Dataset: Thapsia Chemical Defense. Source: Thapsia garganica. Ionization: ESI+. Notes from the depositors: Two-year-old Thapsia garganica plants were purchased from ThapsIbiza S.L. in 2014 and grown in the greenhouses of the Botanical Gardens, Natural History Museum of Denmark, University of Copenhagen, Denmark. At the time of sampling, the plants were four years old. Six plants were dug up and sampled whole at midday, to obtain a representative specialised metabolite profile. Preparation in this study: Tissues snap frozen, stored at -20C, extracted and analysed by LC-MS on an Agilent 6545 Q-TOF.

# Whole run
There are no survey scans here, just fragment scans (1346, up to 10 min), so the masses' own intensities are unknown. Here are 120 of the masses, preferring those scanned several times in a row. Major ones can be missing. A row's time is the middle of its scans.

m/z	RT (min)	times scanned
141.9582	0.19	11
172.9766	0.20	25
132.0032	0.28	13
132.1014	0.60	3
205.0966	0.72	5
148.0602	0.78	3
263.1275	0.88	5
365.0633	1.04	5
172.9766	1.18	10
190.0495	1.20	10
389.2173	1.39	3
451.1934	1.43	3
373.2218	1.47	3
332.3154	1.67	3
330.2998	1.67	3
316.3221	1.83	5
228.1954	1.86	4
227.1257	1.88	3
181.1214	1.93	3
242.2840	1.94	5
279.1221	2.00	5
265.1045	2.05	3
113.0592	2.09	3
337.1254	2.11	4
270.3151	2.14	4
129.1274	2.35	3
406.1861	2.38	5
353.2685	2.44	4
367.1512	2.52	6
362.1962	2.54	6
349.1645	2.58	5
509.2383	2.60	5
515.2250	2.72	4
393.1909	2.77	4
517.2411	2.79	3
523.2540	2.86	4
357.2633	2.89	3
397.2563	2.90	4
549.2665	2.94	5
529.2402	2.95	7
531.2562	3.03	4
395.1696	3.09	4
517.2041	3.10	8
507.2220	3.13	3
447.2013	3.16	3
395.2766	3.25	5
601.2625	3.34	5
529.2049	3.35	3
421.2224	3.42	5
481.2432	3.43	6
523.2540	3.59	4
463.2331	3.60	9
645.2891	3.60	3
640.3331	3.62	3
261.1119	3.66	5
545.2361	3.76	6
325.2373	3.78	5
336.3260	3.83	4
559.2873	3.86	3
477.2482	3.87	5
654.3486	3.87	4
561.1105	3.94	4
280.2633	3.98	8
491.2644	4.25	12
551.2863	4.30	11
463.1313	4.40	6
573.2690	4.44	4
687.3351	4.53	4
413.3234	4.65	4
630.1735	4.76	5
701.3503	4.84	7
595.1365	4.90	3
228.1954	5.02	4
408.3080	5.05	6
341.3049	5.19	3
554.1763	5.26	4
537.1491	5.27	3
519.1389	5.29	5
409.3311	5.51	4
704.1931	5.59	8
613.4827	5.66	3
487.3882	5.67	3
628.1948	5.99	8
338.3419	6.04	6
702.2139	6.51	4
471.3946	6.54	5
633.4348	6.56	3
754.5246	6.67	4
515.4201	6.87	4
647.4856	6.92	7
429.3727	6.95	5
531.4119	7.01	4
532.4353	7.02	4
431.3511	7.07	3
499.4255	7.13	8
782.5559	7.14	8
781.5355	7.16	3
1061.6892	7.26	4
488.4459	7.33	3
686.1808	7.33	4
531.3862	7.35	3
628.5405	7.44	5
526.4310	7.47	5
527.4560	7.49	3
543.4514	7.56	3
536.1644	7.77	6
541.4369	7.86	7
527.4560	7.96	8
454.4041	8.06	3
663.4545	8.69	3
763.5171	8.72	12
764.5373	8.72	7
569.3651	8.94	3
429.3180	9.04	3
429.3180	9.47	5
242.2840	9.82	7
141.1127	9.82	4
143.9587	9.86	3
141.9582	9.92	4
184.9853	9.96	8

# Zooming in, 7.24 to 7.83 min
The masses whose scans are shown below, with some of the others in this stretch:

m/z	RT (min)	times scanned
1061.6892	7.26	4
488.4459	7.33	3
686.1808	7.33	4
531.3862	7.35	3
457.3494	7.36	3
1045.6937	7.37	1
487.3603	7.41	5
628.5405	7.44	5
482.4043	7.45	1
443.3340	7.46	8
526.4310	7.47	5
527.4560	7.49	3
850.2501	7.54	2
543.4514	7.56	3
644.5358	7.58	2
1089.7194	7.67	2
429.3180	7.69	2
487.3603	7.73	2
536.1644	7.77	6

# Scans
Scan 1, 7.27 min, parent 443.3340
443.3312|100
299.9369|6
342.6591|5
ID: Ion formula probably C23H48NaO6+. A better scan would help confirm this.

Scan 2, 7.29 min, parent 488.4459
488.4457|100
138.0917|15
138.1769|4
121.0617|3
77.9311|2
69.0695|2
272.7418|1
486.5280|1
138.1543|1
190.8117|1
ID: Tentatively N-Tetracosanoyltyramine, CCCCCCCCCCCCCCCCCCCCCCCC(=O)NCCc1ccc(O)cc1 or a related isomer (C32H57NO2, [M+H]+). Likely class: Phenols. A better scan would help confirm this.
Peak assignments:
- m/z 69.0695 C5H9+
- m/z 138.0917 C8H12NO+
- m/z 488.4457 C32H58NO2+ precursor

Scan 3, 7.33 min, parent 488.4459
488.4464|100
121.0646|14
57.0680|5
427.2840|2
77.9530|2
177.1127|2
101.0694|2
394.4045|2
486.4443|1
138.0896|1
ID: Tentatively N-Tetracosanoyltyramine, CCCCCCCCCCCCCCCCCCCCCCCC(=O)NCCc1ccc(O)cc1 or a related isomer (C32H57NO2, [M+H]+). Likely class: Phenols.
Peak assignments:
- m/z 121.0646 C8H9O+
- m/z 394.4045 C26H52NO+ (C6H6O lost)

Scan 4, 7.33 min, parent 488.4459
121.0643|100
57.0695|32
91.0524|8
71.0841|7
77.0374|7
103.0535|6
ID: Ion formula C32H58NO2+; adduct and structure open.
Peak assignments:
- m/z 57.0695 C4H9+
- m/z 77.0374 C6H5+
- m/z 103.0535 C8H7+
- m/z 121.0643 C8H9O+

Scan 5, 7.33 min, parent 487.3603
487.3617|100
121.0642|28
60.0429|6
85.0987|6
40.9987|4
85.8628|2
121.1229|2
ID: Ion C25H52NaO7+, likely [M+Na]+ of C25H52O7; structure open. A better scan would help confirm this.
Possible structures for C25H52O7 [M+Na]+ (probability):
- CCCCCCCCCCCCCOCCOCCOCCOCCOCCOCCO: 0.35
- CC(C)CCCCCCCCCCOCCOCCOCCOCCOCCOCCO: 0.05
- none of these: 0.60
Peak assignments:
- m/z 40.9987 H2NaO+
- m/z 121.0642 C8H9O+
- m/z 487.3617 C25H52NaO7+ precursor

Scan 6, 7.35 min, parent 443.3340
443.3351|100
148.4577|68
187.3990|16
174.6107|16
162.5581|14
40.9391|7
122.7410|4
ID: Ion formula probably C23H48NaO6+. A better scan would help confirm this. Some main peaks are unassigned, so the spectrum may be mixed.

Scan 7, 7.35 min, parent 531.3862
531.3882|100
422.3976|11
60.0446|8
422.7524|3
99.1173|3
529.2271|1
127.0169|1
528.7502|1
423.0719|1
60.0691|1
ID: Ion formula probably C27H56NaO8+. This ion alone may not settle the call.

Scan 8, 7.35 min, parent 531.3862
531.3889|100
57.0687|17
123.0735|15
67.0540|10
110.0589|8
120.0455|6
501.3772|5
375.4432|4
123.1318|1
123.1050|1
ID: Ion formula C27H56NaO8+; adduct and structure open. This ion alone may not settle the call.

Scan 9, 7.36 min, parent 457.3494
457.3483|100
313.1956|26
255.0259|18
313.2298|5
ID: Ion formula probably C24H50NaO6+. A better scan would help confirm this.

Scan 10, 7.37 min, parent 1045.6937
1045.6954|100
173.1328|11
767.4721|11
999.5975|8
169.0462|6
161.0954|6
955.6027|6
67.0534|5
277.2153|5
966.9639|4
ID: Small ions: 173.1328 C13H17+, 67.0534 C5H7+.

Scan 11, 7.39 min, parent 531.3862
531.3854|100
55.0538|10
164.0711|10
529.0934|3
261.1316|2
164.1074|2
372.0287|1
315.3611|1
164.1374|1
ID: Ion formula C27H56NaO8+; adduct and structure open. This ion alone may not settle the call.

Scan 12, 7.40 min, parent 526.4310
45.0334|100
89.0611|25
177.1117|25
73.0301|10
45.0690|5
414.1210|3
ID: Ion C27H60NO8+, likely [M+NH4]+ of C27H56O8; structure open. A better scan would help confirm this.
Possible structures for C27H56O8 [M+NH4]+ (probability):
- CCCCCCCCCCCCCOCCOCCOCCOCCOCCOCCOCCO: 0.10
- CCCCCCCCCCCC(C)OCCOCCOCCOCCOCCOCCOCCO (in silico): 0.09
- CC(C)CCCCCCCCCCOCCOCCOCCOCCOCCOCCOCCO: 0.04
- CCCCC(CCCC)(CCCC)OCCOCCOCCOCCOCCOCCOCCO: 0.04
- none of these: 0.73
Peak assignments:
- m/z 45.0334 C2H5O+
- m/z 45.0690 C3H9+

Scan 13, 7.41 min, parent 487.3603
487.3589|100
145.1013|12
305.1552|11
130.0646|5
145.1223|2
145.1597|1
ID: Tentatively CCCCCCCCCCCCCOCCOCCOCCOCCOCCOCCO or a related isomer (C25H52O7, [M+Na]+). A better scan would help confirm this.
Peak assignments:
- m/z 145.1013 C11H13+
- m/z 145.1223 C8H17O2+
- m/z 305.1552 C12H26NaO7+ (C13H26 lost)
- m/z 487.3589 C25H52NaO7+ precursor

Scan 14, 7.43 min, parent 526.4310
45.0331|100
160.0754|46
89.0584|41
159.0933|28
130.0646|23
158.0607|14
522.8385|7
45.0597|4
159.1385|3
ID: Ion formula probably C27H60NO8+. Likely class: Organooxygen compounds. A better scan would help confirm this.
Peak assignments:
- m/z 45.0331 C2H5O+
- m/z 160.0754 C10H10NO+

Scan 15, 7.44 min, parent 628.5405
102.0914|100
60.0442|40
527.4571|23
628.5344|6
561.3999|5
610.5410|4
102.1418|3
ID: Candidate ion formulas, none certain: C37H75NO4P+, score 0.16; C39H70N3O3+, score 0.12. Small ions: 60.0442 C2H6NO+.

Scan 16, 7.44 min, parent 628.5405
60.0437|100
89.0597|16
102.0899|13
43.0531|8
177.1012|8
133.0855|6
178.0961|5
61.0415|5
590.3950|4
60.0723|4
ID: Candidate ion formulas, none certain: C39H70N3O3+, score 0.16. Small ions: 89.0597 C4H9O2+, 60.0437 C2H6NO+, 43.0531 C3H7+.

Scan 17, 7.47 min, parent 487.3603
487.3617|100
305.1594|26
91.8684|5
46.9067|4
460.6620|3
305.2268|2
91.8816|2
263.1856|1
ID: Ion formula probably C25H52NaO7+. A better scan would help confirm this.

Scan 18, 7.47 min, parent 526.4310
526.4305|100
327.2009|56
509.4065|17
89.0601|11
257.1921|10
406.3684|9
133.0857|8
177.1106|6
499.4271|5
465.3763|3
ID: Ion C27H60NO8+, likely [M+NH4]+ of C27H56O8; structure open. Likely class: Organooxygen compounds.
Peak assignments:
- m/z 327.2009 C14H31O8+ (C13H29N lost)
- m/z 406.3684 C26H48NO2+
- m/z 465.3763 C25H53O7+ (C2H7NO lost)
- m/z 509.4065 C27H57O8+ (NH3 lost)
- m/z 526.4305 C27H60NO8+ precursor

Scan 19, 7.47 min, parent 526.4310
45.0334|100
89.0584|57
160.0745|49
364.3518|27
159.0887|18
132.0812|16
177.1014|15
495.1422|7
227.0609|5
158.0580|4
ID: Ion formula probably C27H60NO8+. A better scan would help confirm this.
Peak assignments:
- m/z 45.0334 C2H5O+
- m/z 160.0745 C10H10NO+

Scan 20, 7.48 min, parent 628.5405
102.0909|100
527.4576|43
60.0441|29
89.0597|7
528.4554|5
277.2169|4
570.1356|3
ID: Candidate ion formulas, none certain: C37H75NO4P+, score 0.19; C39H70N3O3+, score 0.16. Small ions: 89.0597 C4H9O2+, 60.0441 C2H6NO+.

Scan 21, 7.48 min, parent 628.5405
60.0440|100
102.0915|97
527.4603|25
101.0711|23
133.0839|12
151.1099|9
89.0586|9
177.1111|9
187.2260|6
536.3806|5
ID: Small ions: 101.0711 C4H9N2O+, 89.0586 C4H9O2+, 60.0440 C2H6NO+.

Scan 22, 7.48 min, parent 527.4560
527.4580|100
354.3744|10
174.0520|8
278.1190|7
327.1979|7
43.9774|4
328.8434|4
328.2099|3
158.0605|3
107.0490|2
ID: Ion formula C34H59N2O2+; adduct and structure open. A better scan would help confirm this.

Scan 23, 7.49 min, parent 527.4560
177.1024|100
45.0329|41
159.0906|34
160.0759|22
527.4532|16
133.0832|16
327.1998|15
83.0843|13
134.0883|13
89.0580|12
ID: Ion formula probably C34H59N2O2+. Likely class: Indoles and derivatives.
Possible structures for C34H58N2O2 [M+H]+ (probability):
- N-lignoceroyl-5-hydroxytryptamide, CCCCCCCCCCCCCCCCCCCCCCCC(=O)NCCc1c[nH]c2ccc(O)cc12: 0.30
- none of these: 0.70
Peak assignments:
- m/z 45.0329 C2H5O+
- m/z 83.0843 C6H11+
- m/z 159.0906 C10H11N2+
- m/z 160.0759 C10H10NO+
- m/z 177.1024 C10H13N2O+
- m/z 527.4532 C34H59N2O2+ precursor

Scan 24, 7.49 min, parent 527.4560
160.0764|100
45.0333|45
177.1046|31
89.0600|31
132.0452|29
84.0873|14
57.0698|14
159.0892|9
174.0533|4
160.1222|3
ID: [M+H]+ of C34H58N2O2; probably N-lignoceroyl-5-hydroxytryptamide, CCCCCCCCCCCCCCCCCCCCCCCC(=O)NCCc1c[nH]c2ccc(O)cc12 or a near isomer. Likely class: Indoles and derivatives.
Peak assignments:
- m/z 45.0333 C2H5O+
- m/z 57.0698 C4H9+
- m/z 132.0452 C8H6NO+
- m/z 160.0764 C10H10NO+

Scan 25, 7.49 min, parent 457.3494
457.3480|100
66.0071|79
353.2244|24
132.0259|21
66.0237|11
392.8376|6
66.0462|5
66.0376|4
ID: Ion formula probably C24H50NaO6+. A better scan would help confirm this.
Possible structures for C24H50O6 [M+Na]+ (probability):
- CCCCCCCCCCCCCCOCCOCCOCCOCCOCCO: 0.25
- none of these: 0.75

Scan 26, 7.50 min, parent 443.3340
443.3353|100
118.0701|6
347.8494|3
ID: Ion formula probably C23H48NaO6+. A better scan would help confirm this.

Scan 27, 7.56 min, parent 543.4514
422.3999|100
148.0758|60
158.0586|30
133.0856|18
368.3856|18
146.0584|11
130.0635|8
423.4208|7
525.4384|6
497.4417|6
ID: Ion formula probably C34H59N2O3+.
Peak assignments:
- m/z 148.0758 C9H10NO+
- m/z 368.3856 C24H50NO+ (C10H9NO2 lost)
- m/z 422.3999 C27H52NO2+ (C7H7NO lost)
- m/z 423.4208 C28H55O2+ (C6H4N2O lost)
- m/z 525.4384 C34H57N2O2+ (H2O lost)

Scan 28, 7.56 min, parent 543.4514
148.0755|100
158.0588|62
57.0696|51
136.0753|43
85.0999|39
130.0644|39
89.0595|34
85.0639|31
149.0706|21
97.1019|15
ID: Small ions: 130.0644 C9H8N+, 97.1019 C7H13+, 89.0595 C4H9O2+, 85.0999 C6H13+, 57.0696 C4H9+.

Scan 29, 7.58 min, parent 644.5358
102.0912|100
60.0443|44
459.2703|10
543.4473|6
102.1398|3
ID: Candidate ion formulas, none certain: C39H70N3O4+, score 0.10. Small ions: 60.0443 C2H6NO+.

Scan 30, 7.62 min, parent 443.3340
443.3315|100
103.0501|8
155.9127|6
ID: Ion formula probably C23H48NaO6+. A better scan would help confirm this.

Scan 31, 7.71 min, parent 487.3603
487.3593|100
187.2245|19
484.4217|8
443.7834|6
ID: Ion formula probably C25H52NaO7+. A better scan would help confirm this.

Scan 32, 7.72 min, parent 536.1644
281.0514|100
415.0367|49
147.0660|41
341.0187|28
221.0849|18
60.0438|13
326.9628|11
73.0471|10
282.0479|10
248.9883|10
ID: Reads as siloxane background ion.

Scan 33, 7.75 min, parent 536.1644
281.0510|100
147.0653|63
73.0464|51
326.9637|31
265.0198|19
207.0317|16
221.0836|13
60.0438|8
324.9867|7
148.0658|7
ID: Reads as siloxane background ion.

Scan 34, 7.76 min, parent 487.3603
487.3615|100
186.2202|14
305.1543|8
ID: Ion formula probably C25H52NaO7+. A better scan would help confirm this.

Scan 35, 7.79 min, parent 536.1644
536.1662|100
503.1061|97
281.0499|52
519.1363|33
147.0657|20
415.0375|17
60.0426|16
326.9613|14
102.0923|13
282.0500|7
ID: Reads as siloxane background ion.

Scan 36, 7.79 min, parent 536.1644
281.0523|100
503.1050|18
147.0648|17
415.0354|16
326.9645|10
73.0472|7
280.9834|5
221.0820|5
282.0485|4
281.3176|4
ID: Reads as siloxane background ion.

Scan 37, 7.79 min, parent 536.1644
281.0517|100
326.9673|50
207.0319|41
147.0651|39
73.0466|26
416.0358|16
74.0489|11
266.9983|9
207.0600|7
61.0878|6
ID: Reads as siloxane background ion.

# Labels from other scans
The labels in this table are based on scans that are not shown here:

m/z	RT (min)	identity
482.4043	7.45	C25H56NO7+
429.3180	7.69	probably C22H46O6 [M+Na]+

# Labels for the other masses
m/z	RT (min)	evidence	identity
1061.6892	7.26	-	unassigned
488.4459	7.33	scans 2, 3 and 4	tentatively N-Tetracosanoyltyramine or an isomer, C32H57NO2 [M+H]+
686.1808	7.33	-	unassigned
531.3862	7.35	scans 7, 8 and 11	tentatively C27H56NaO8+
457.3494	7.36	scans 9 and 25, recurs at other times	tentatively C24H50NaO6+ (perhaps background, or a peak's tail)
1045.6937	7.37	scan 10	unassigned
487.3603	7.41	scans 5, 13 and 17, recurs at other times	tentatively CCCCCCCCCCCCCOCCOCCOCCOCCOCCOCCO or an isomer, C25H52O7 [M+Na]+, usually a lab contaminant (perhaps background, or a peak's tail)
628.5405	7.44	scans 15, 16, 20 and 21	unassigned
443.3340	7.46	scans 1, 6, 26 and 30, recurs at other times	tentatively C23H48NaO6+ (perhaps background, or a peak's tail)
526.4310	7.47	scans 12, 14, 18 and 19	probably C27H56O8 [M+NH4]+
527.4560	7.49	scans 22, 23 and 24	likely N-lignoceroyl-5-hydroxytryptamide or an isomer, C34H58N2O2 [M+H]+
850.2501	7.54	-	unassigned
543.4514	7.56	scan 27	tentatively C34H59N2O3+
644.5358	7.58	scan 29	unassigned
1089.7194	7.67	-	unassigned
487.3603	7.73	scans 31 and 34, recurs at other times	tentatively C25H52NaO7+ (perhaps background, or a peak's tail)
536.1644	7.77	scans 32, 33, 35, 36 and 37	probably a siloxane background ion